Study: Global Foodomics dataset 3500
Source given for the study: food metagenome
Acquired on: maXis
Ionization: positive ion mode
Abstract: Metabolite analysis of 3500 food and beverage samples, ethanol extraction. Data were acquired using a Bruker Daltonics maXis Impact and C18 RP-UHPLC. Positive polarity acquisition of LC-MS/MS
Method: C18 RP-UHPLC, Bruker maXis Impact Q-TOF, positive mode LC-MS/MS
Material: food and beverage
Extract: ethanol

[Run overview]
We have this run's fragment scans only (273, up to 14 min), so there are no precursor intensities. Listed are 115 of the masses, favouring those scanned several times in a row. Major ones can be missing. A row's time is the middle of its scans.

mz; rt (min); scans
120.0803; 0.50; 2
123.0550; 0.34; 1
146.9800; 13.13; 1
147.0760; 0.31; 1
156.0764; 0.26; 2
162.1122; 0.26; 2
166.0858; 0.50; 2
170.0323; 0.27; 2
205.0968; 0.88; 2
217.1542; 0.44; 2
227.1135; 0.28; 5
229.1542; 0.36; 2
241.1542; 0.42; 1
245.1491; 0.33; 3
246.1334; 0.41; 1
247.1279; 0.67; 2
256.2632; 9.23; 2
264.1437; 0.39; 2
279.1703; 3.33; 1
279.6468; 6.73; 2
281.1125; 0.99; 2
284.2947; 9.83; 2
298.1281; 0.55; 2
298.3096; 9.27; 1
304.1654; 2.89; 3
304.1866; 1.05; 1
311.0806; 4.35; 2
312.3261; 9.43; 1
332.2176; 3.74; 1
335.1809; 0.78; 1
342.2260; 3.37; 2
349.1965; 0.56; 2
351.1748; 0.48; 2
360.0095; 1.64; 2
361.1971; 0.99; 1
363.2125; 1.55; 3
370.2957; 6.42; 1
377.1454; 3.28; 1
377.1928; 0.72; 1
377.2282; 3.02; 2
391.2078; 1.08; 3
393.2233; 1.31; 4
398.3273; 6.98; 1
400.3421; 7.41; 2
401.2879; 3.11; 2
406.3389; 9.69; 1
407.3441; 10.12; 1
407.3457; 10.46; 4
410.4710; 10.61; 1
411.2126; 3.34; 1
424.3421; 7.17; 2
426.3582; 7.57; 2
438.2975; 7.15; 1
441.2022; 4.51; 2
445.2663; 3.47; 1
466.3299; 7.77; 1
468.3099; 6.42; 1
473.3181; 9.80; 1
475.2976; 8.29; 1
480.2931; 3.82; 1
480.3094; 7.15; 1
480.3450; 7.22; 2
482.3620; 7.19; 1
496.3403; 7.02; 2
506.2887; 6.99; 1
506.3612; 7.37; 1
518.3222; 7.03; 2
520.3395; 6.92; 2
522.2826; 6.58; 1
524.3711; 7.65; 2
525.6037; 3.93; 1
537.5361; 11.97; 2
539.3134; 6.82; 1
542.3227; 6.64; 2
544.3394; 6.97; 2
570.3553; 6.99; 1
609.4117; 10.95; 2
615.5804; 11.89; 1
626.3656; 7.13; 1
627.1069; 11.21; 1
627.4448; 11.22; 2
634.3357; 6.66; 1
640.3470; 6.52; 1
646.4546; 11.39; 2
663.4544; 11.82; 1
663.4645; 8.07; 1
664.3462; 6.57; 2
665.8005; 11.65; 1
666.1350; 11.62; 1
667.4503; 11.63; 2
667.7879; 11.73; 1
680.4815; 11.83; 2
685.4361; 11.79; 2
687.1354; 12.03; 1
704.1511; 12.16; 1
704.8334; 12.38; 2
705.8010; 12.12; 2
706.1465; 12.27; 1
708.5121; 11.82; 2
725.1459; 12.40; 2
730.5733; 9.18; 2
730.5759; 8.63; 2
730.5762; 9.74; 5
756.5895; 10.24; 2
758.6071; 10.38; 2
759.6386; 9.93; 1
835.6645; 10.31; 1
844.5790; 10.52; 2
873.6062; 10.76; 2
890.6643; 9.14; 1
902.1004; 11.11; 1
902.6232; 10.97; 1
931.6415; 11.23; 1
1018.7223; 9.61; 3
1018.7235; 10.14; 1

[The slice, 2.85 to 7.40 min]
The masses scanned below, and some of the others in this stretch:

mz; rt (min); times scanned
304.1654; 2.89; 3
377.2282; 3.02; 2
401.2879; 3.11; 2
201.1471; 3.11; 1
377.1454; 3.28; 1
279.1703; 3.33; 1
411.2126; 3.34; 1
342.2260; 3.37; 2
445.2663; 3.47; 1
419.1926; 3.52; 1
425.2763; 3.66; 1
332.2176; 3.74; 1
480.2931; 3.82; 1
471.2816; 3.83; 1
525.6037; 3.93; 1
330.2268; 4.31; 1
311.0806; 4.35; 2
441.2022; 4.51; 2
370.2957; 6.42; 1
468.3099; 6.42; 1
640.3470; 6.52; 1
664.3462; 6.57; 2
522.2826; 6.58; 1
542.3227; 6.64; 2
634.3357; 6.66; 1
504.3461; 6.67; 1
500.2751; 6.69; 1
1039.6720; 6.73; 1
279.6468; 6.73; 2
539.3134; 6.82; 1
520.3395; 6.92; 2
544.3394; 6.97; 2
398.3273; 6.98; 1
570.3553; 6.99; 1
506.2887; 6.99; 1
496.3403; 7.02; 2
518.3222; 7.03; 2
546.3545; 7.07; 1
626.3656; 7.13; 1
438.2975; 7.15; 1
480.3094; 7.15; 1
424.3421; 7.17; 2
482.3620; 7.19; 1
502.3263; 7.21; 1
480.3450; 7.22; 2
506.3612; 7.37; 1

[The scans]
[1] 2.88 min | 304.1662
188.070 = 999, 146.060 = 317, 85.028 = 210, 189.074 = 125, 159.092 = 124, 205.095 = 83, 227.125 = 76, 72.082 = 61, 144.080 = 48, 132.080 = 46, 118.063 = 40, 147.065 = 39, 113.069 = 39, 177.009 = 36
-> [M+H]+ of C16H21N3O3; a weak lead is Val-trp, CC(C)C(N)C(=O)NC(Cc1c[nH]c2ccccc12)C(=O)O or something close to it. Class: Carboxylic acids and derivatives.
Assigned peaks: 188.070 C11H10NO2+ (loss of C5H12N2O) | 159.092 C10H11N2+ (loss of C6H11NO3) | 146.060 C9H8NO+ (loss of C7H14N2O2) | 144.080 C10H10N+ (loss of C6H12N2O3) | 132.080 C9H10N+ (loss of C7H12N2O3) | 85.028 C4H5O2+ | 72.082 C4H10N+

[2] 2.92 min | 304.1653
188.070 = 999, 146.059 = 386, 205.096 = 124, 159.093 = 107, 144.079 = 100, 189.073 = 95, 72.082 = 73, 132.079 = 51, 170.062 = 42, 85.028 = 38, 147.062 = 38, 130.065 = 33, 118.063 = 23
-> [M+H]+ of C16H21N3O3; a weak lead is tryptophylvaline, CC(C)C(NC(=O)C(N)Cc1c[nH]c2ccccc12)C(=O)O or something close to it. Class: Carboxylic acids and derivatives. This scan alone may not settle the call.
Assigned peaks: 205.096 C11H13N2O2+ (loss of C5H9NO) | 188.070 C11H10NO2+ (loss of C5H12N2O)

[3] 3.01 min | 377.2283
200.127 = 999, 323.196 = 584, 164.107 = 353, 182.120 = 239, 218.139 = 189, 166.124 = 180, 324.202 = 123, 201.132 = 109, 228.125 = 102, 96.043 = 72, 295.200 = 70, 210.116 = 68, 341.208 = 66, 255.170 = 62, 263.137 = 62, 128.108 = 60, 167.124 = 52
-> Ion C17H33N2O7+, likely [M+H]+ of C17H32N2O7; structure open.

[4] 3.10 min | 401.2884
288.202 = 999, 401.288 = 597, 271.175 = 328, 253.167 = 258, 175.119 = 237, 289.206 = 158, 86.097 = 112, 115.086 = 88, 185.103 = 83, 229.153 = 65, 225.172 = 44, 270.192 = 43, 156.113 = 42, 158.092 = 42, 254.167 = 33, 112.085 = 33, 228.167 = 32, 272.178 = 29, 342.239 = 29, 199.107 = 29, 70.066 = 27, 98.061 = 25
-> Likely leucylisoleucylarginine, CCC(C)C(NC(=O)C(N)CC(C)C)C(=O)NC(CCCN=C(N)N)C(=O)O or a close isomer (C18H36N6O4, [M+H]+). Class: Polypeptides.
Assigned peaks: 401.288 C18H37N6O4+ precursor | 288.202 C12H26N5O3+ (loss of C6H11NO) | 271.175 C12H23N4O3+ (loss of C6H14N2O) | 270.192 C12H24N5O2+ (loss of C6H13NO2) | 225.172 C11H21N4O+ (loss of C7H16N2O3) | 185.103 C7H13N4O2+ | 175.119 C6H15N4O2+ | 158.092 C6H12N3O2+ | 156.113 C7H14N3O+ | 115.086 C5H11N2O+ | 86.097 C5H12N+

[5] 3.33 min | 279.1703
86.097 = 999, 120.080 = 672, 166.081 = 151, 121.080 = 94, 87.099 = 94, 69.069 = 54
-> Level 2: H-Leu-Phe-OH | C15H22N2O3 | [M+H]+ | C(C)(C)CC(N)C(=O)NC(Cc1ccccc1)C(=O)O Isomers are not excluded.
Assigned peaks: 120.080 C8H10N+ (loss of C7H13NO3) | 86.097 C5H12N+ (loss of C10H11NO3) | 69.069 C5H9+

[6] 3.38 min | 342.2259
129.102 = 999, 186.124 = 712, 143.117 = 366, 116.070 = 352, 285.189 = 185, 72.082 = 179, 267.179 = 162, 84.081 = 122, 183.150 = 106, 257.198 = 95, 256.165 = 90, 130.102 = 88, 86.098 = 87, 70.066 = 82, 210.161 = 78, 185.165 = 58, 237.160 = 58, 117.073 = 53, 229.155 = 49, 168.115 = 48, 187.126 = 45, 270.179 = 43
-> Small ions: 116.070 C5H10NO2+, 84.081 C5H10N+, 70.066 C4H8N+.

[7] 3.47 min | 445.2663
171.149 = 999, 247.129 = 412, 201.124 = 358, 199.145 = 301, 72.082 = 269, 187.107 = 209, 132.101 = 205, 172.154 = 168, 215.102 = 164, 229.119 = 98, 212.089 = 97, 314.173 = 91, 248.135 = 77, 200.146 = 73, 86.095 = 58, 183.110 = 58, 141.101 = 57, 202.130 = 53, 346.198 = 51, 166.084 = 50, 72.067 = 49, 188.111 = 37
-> Ion C20H37N4O7+, likely [M+H]+ of C20H36N4O7; structure open.
Chance of each structure for C20H36N4O7 [M+H]+: CC(C)CC(NC(=O)C(CC(=O)O)NC(=O)C(NC(=O)C(N)C(C)C)C(C)C)C(=O)O (in silico): 16% | CCC(C)C(NC(=O)C(CC(=O)O)NC(=O)C(NC(=O)C(N)C(C)C)C(C)C)C(=O)O (in silico): 5% | other: 79%
Assigned peaks: 346.198 C15H28N3O6+ (loss of C5H9NO) | 247.129 C10H19N2O5+ (loss of C10H18N2O2) | 229.119 C10H17N2O4+ | 215.102 C9H15N2O4+ | 201.124 C9H17N2O3+ | 199.145 C10H19N2O2+ | 171.149 C9H19N2O+ | 141.101 C7H13N2O+ | 132.101 C6H14NO2+

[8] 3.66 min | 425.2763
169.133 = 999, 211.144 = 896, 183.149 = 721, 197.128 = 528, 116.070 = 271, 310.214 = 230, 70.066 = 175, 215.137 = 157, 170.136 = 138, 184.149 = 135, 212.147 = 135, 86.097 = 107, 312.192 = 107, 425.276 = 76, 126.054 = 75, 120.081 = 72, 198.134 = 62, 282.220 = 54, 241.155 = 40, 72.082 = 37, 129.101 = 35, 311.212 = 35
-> Ion C21H37N4O5+, likely [M+H]+ of C21H36N4O5; structure open.
Chance of each structure for C21H36N4O5 [M+H]+: CC(C)CC(N)C(=O)N1CCCC1C(=O)NC(C(=O)N1CCCC1C(=O)O)C(C)C (in silico): 14% | CCC(C)C(N)C(=O)N1CCCC1C(=O)NC(C(=O)N1CCCC1C(=O)O)C(C)C (in silico): 4% | other: 82%
Assigned peaks: 425.276 C21H37N4O5+ precursor | 312.192 C15H26N3O4+ (loss of C6H11NO) | 241.155 C12H21N2O3+ (loss of C9H16N2O2) | 211.144 C11H19N2O2+ | 197.128 C10H17N2O2+ | 183.149 C10H19N2O+ | 169.133 C9H17N2O+ | 126.054 C6H8NO2+ | 120.081 C8H10N+ | 116.070 C5H10NO2+ | 86.097 C5H12N+ | 70.066 C4H8N+

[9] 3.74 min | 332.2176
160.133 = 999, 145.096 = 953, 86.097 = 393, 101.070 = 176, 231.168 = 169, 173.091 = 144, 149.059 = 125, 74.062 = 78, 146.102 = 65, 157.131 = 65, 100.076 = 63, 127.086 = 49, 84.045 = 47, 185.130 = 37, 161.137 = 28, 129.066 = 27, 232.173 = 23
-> Ion C15H30N3O5+, likely [M+H]+ of C15H29N3O5; structure open. Class: Polypeptides.
Chance of each structure for C15H29N3O5 [M+H]+: CCOC(=O)C(CC(C)C)NC(=O)C(C)NC(=O)C(N)C(C)O (in silico): 13% | other: 87%
Assigned peaks: 160.133 C8H18NO2+ (loss of C7H12N2O3) | 149.059 C9H9O2+ | 145.096 C6H13N2O2+ (loss of C9H17NO3) | 101.070 C4H9N2O+ | 100.076 C5H10NO+ | 86.097 C5H12N+ | 84.045 C4H6NO+

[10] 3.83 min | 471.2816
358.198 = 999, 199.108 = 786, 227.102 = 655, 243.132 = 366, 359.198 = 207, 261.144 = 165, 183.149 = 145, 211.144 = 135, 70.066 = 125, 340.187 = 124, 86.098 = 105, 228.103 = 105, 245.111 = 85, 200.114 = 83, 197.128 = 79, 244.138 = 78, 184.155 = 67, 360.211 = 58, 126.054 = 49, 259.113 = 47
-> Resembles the [M+H]+ spectrum of diprotin A (CCC(C)C(N)C(=O)N1CCCC1C(=O)NC(C(=O)O)C(C)CC, m/z 342.2387); the precursor differs by +C5H7NO3. Formula C22H38N4O7, [M+H]+. The formula is firmer than the structure.
Assigned peaks: 359.198 C20H27N2O4+ | 358.198 C16H28N3O6+ (loss of C6H11NO) | 340.187 C16H26N3O5+ (loss of C6H13NO2) | 261.144 C11H21N2O5+ | 227.102 C10H15N2O4+ | 211.144 C11H19N2O2+ | 199.108 C9H15N2O3+ | 183.149 C10H19N2O+ | 126.054 C6H8NO2+ | 70.066 C4H8N+

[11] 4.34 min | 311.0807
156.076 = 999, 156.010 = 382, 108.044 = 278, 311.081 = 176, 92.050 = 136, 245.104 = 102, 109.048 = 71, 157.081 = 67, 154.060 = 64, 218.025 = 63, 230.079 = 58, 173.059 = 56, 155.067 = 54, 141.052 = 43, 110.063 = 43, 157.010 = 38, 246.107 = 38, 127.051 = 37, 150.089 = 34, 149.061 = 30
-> Likely Sulfadimethoxine, COc1cc(NS(=O)(=O)c2ccc(N)cc2)nc(OC)n1 (C12H14N4O4S, [M+H]+).

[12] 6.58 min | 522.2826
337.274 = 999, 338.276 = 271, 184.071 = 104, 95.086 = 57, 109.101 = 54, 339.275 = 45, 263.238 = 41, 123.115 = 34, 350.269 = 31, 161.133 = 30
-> Ion formula C24H45NO9P+; adduct and structure open.
Assigned peaks: 337.274 C21H37O3+ (loss of C3H8NO6P) | 263.238 C18H31O+ | 109.101 C8H13+ | 95.086 C7H11+

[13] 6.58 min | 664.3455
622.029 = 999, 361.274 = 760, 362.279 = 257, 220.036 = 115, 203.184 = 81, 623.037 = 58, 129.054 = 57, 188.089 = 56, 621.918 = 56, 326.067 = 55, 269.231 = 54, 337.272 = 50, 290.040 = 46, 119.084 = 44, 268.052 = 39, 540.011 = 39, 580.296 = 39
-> Ion C31H55NO12P+, likely [M+H]+ of C31H54NO12P; structure open.

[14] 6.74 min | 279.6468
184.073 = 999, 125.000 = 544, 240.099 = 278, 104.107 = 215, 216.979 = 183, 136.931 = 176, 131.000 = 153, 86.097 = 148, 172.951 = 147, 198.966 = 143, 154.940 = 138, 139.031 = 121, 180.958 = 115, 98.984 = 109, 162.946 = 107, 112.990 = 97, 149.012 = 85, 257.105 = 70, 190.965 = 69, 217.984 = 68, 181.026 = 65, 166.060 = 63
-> Reads as inorganic or metal-containing ion. This scan alone may not settle the call.

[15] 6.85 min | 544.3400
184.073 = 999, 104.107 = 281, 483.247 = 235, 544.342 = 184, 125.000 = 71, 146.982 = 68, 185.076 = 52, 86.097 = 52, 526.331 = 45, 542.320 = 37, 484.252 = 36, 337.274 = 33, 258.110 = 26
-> Likely the lipid LPC 20:4 (C28H50NO7P, [M+H]+).
Assigned peaks: 544.342 C28H51NO7P+ precursor | 526.331 C28H49NO6P+ (loss of H2O) | 184.073 C5H15NO4P+ | 125.000 C2H6O4P+ | 104.107 C5H14NO+ | 86.097 C5H12N+

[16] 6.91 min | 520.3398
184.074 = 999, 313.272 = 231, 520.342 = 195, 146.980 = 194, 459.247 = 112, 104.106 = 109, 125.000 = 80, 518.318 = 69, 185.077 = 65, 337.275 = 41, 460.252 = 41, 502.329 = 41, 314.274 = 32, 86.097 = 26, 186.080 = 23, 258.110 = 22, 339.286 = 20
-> A weak lead: LPC 18:2, C26H50NO7P, [M+H]+.
Assigned peaks: 520.342 C26H51NO7P+ precursor | 502.329 C26H49NO6P+ (loss of H2O) | 337.275 C21H37O3+ (loss of C5H14NO4P) | 313.272 C19H37O3+ | 184.074 C5H15NO4P+ | 125.000 C2H6O4P+ | 104.106 C5H14NO+

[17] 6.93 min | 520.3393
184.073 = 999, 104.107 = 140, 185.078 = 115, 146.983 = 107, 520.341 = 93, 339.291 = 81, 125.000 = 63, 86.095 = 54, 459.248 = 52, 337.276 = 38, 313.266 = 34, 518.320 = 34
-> A weak lead: LPC 18:2, C26H50NO7P, [M+H]+.
Assigned peaks: 520.341 C26H51NO7P+ precursor | 339.291 C21H39O3+ (loss of C5H12NO4P) | 184.073 C5H15NO4P+ | 125.000 C2H6O4P+ | 104.107 C5H14NO+ | 86.095 C5H12N+

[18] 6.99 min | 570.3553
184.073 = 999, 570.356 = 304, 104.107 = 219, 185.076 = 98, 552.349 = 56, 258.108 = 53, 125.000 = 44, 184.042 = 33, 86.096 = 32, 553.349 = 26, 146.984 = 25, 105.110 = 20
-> Likely the lipid LPC 22:5 (C30H52NO7P, [M+H]+).
Assigned peaks: 570.356 C30H53NO7P+ precursor | 184.073 C5H15NO4P+ | 125.000 C2H6O4P+ | 104.107 C5H14NO+

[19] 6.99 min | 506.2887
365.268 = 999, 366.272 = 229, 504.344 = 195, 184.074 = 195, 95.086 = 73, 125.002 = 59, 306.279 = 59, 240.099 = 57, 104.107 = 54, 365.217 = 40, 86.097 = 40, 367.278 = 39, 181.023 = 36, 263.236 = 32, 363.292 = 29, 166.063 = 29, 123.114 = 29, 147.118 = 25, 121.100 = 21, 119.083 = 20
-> Ion formula C24H45NO8P+; adduct and structure open. Class: Glycerophospholipids.
Assigned peaks: 365.268 C22H37O4+ (loss of C2H8NO4P) | 306.279 C20H36NO+ | 240.099 C8H19NO5P+ | 184.074 C5H15NO4P+ | 104.107 C5H14NO+ | 95.086 C7H11+

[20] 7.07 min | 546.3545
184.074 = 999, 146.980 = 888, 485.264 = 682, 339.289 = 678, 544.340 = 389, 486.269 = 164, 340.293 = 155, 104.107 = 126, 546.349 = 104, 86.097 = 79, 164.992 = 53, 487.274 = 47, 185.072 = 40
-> Ion C28H53NO7P+, likely [M+H]+ of C28H52NO7P; structure open.

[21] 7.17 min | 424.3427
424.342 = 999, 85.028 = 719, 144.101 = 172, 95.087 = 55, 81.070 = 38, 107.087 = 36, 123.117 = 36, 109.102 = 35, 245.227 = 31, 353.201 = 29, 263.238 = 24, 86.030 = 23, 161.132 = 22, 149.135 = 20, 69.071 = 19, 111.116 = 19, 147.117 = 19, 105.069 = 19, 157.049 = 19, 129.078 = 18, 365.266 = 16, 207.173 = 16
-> CAR 18:2, C25H45NO4, [M+H]+; acylcarnitine by its class-specific fragments.
Assigned peaks: 424.342 C25H46NO4+ precursor | 245.227 C18H29+ (loss of C7H17NO4) | 123.117 C9H15+ | 109.102 C8H13+ | 85.028 C4H5O2+ | 81.070 C6H9+

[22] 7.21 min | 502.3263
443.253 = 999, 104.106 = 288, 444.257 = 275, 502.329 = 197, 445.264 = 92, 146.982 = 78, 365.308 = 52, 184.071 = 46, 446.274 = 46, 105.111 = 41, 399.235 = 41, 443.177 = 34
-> Ion C24H50NNaO6P+, likely [M+Na]+ of C24H50NO6P; structure open. Class: Glycerophospholipids.
Assigned peaks: 502.329 C24H50NNaO6P+ precursor | 443.253 C21H41NaO6P+ (loss of C3H9N) | 146.982 C2H5NaO4P+

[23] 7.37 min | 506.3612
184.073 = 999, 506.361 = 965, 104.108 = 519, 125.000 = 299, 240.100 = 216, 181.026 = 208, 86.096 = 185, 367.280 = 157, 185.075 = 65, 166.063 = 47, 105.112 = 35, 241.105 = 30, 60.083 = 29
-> A weak lead: LPC O-18:2, C26H52NO6P, [M+H]+.
Assigned peaks: 506.361 C26H53NO6P+ precursor | 240.100 C8H19NO5P+ | 184.073 C5H15NO4P+ | 181.026 C5H10O5P+ | 166.063 C5H13NO3P+ | 125.000 C2H6O4P+ | 86.096 C5H12N+

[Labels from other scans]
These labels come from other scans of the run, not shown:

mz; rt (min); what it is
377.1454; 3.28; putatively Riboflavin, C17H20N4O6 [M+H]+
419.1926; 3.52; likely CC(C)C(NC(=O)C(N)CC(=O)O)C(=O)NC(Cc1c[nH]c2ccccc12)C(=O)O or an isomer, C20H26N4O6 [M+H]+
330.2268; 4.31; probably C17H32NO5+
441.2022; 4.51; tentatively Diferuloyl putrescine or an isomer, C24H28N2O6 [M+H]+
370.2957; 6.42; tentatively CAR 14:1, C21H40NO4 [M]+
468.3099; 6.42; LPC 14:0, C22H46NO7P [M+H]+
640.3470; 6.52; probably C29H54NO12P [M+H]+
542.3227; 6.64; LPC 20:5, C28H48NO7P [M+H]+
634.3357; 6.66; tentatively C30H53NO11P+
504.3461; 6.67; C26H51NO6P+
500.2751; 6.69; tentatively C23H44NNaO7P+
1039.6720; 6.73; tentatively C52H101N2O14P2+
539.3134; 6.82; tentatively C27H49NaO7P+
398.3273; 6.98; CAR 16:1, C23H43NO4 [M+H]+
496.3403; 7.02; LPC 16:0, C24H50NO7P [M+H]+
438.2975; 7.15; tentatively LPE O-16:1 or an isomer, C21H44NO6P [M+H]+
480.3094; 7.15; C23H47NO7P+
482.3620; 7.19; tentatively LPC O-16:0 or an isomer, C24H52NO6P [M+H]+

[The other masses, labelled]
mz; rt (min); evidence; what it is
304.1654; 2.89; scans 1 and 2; tentatively Val-trp or an isomer, C16H21N3O3 [M+H]+
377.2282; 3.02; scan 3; probably C17H32N2O7 [M+H]+
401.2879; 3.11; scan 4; likely leucylisoleucylarginine or an isomer, C18H36N6O4 [M+H]+
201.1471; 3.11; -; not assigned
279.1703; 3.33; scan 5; putatively H-Leu-Phe-OH or an isomer, C15H22N2O3 [M+H]+
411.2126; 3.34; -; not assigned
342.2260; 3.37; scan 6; not assigned
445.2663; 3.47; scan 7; probably C20H36N4O7 [M+H]+
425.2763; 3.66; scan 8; probably C21H36N4O5 [M+H]+
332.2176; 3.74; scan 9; probably C15H29N3O5 [M+H]+
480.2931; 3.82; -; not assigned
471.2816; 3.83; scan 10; probably C22H38N4O7 [M+H]+
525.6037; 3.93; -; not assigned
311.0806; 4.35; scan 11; likely Sulfadimethoxine, C12H14N4O4S [M+H]+, often an added standard
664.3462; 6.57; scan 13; probably C31H54NO12P [M+H]+
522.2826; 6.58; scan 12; C24H45NO9P+
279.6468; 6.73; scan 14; probably an inorganic or metal-containing ion
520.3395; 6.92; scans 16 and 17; tentatively LPC 18:2, C26H50NO7P [M+H]+
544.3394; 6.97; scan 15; likely LPC 20:4, C28H50NO7P [M+H]+
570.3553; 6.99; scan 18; likely LPC 22:5, C30H52NO7P [M+H]+
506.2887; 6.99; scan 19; C24H45NO8P+
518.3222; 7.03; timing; probably [M+Na]+ of the molecule that gives 496.3403 (LPC 16:0)
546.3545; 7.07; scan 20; probably C28H52NO7P [M+H]+
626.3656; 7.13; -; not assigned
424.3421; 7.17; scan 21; CAR 18:2, C25H45NO4 [M+H]+
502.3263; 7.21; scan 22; probably C24H50NO6P [M+Na]+
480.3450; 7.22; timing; probably [M+H]+ of the molecule that gives 502.3263 (C24H50NO6P)
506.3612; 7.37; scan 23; tentatively LPC O-18:2, C26H52NO6P [M+H]+

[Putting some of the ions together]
- At 7.02 min, 2 masses probably come from one molecule, LPC 16:0 (C24H50NO7P): 496.3403 [M+H]+ and 518.3222 [M+Na]+.
- At 7.21 min, 2 masses probably come from one molecule, C24H50NO6P: 502.3263 [M+Na]+ and 480.3450 [M+H]+.